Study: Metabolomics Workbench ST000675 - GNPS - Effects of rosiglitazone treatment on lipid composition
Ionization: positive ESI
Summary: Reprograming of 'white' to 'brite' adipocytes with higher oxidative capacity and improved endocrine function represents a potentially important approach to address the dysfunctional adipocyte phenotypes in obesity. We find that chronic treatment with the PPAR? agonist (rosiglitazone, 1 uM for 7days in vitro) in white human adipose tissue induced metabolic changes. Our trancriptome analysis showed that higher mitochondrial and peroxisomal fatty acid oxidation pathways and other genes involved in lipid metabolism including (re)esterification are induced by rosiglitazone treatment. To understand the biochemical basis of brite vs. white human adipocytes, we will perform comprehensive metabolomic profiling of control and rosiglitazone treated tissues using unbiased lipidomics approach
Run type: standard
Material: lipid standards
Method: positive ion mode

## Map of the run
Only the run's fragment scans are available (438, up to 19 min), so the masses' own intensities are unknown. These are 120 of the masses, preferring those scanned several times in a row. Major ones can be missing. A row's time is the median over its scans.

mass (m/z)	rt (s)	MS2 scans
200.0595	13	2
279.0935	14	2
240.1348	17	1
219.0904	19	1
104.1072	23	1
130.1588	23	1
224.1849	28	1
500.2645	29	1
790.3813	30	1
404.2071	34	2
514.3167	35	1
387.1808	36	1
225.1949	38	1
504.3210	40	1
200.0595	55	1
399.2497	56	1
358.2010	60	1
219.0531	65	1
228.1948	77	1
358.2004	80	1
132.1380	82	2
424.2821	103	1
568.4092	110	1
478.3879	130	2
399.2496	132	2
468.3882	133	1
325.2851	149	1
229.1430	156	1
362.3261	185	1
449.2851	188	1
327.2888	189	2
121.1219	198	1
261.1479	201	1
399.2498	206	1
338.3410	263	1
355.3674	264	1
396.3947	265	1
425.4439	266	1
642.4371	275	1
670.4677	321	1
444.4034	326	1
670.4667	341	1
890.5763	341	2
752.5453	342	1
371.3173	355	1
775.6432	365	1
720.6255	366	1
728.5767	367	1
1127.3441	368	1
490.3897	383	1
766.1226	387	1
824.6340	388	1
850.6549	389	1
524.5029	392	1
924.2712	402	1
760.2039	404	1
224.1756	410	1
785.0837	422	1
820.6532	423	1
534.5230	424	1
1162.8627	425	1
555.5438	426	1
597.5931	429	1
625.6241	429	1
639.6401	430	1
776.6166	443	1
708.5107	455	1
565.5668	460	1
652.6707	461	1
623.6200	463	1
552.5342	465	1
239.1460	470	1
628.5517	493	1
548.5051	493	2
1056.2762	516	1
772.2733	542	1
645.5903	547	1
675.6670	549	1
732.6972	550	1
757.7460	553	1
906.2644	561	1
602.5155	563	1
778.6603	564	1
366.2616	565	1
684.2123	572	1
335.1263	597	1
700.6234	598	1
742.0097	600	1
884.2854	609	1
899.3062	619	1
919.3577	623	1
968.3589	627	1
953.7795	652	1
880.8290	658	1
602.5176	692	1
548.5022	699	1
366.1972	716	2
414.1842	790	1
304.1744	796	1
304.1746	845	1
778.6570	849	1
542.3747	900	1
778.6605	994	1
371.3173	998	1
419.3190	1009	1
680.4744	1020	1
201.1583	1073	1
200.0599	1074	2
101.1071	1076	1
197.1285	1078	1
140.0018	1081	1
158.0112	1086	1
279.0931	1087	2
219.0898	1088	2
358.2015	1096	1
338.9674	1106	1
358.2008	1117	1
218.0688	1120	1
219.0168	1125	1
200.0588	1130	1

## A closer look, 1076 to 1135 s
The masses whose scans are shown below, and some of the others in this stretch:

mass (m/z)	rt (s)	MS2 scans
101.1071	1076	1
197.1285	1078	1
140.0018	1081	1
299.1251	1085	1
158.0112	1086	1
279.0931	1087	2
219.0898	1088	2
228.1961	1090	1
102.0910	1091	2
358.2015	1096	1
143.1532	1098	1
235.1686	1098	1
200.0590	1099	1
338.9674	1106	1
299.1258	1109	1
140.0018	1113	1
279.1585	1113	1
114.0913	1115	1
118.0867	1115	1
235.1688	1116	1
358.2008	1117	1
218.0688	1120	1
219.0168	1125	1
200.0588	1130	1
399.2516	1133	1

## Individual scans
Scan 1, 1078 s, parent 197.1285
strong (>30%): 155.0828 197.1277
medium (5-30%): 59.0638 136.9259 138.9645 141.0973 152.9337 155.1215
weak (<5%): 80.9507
Ion formula probably C10H17N2O2+. This ion alone may not settle the call.

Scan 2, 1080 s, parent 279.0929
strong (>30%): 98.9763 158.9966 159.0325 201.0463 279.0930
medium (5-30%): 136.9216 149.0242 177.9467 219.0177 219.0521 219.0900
Likely metal adduct ion.

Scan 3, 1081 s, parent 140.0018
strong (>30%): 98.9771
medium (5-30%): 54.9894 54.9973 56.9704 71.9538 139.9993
Likely inorganic or metal-containing ion.

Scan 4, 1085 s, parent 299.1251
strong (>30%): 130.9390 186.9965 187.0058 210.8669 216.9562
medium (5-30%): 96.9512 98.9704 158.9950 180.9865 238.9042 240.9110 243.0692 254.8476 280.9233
Ion formula probably C12H28O2PS2+. This scan alone may not settle the call. Some main peaks are unassigned, so the spectrum may be mixed.

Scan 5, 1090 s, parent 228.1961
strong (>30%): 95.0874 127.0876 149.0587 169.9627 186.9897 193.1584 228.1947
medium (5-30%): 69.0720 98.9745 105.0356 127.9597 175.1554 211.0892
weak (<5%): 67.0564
Ion formula probably C13H26NO2+. This scan alone may not settle the call.

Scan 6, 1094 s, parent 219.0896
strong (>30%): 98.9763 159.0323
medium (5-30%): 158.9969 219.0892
Likely metal adduct ion.

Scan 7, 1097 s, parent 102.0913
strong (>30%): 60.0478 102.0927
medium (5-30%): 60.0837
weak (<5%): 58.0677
Ion formula probably C5H12NO+.

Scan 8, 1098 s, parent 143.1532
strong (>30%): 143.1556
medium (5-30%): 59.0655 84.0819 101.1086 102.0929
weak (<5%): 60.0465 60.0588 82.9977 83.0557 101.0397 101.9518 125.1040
Likely formula C8H18N2 ([M+H]+, ion C8H19N2+).

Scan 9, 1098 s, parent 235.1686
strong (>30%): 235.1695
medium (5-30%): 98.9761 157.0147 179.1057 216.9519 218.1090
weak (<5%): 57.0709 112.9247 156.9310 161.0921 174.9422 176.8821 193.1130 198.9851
Likely 3,5-Ditert-butyl-4-hydroxybenzaldehyde, CC(C)(C)c1cc(C=O)cc(C(C)(C)C)c1O (C15H22O2, [M+H]+).

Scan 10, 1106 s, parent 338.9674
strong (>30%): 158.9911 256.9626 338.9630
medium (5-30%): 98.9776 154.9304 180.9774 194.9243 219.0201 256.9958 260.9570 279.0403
Likely inorganic or metal-containing ion.

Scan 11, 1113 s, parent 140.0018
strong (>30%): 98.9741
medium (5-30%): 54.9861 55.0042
Likely inorganic or metal-containing ion. This scan alone may not settle the call.

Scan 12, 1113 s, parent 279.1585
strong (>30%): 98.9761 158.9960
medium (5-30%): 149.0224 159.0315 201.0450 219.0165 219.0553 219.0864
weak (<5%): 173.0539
Likely calcium adduct ion: CaC10H27N2O4+.

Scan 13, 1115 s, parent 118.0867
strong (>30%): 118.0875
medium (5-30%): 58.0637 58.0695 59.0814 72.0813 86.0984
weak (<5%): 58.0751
Ion formula probably C5H12NO2+.

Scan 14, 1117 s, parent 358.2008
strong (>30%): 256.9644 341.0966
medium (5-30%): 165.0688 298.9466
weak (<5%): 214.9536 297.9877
Likely metal adduct ion.

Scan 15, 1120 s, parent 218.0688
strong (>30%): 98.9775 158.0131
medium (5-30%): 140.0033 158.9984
Likely calcium adduct ion: CaC5H17NO4Na+.

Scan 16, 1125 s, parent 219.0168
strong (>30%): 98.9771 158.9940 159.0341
Likely calcium adduct ion: CaC4H9N3O5+.

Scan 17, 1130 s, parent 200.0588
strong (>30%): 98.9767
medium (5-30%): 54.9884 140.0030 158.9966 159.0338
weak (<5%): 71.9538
Likely calcium adduct ion: CaC7H14NO3+.

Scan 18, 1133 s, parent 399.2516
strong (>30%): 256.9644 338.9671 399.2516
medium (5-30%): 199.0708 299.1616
Ion formula probably C18H40O7P+. Some main peaks are unassigned, so the spectrum may be mixed.

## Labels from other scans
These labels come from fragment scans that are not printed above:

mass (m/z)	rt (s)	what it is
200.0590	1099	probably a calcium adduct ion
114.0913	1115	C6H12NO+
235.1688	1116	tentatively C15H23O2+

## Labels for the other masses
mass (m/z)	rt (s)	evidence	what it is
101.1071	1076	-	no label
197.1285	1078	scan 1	tentatively C10H17N2O2+
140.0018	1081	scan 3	probably an inorganic or metal-containing ion
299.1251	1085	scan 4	tentatively C12H28O2PS2+ (the spectrum may be mixed)
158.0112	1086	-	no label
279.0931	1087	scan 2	probably a metal adduct ion
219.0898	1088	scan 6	probably a metal adduct ion
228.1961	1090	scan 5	tentatively C13H26NO2+
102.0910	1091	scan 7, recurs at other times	tentatively C5H12NO+ (perhaps background, or a peak's tail)
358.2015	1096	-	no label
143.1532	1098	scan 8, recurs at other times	probably C8H18N2 [M+H]+ (perhaps background, or a peak's tail)
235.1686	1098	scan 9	likely 3,5-Ditert-butyl-4-hydroxybenzaldehyde, C15H22O2 [M+H]+, usually a lab contaminant
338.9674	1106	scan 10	probably an inorganic or metal-containing ion
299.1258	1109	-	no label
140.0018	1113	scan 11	probably an inorganic or metal-containing ion
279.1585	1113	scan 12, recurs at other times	probably a calcium adduct ion (perhaps background, or a peak's tail)
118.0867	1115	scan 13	tentatively C5H12NO2+
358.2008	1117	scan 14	probably a metal adduct ion
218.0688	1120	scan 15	probably a calcium adduct ion
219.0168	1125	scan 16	probably a calcium adduct ion
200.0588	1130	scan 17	probably a calcium adduct ion
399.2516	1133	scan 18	tentatively C18H40O7P+ (the spectrum may be mixed)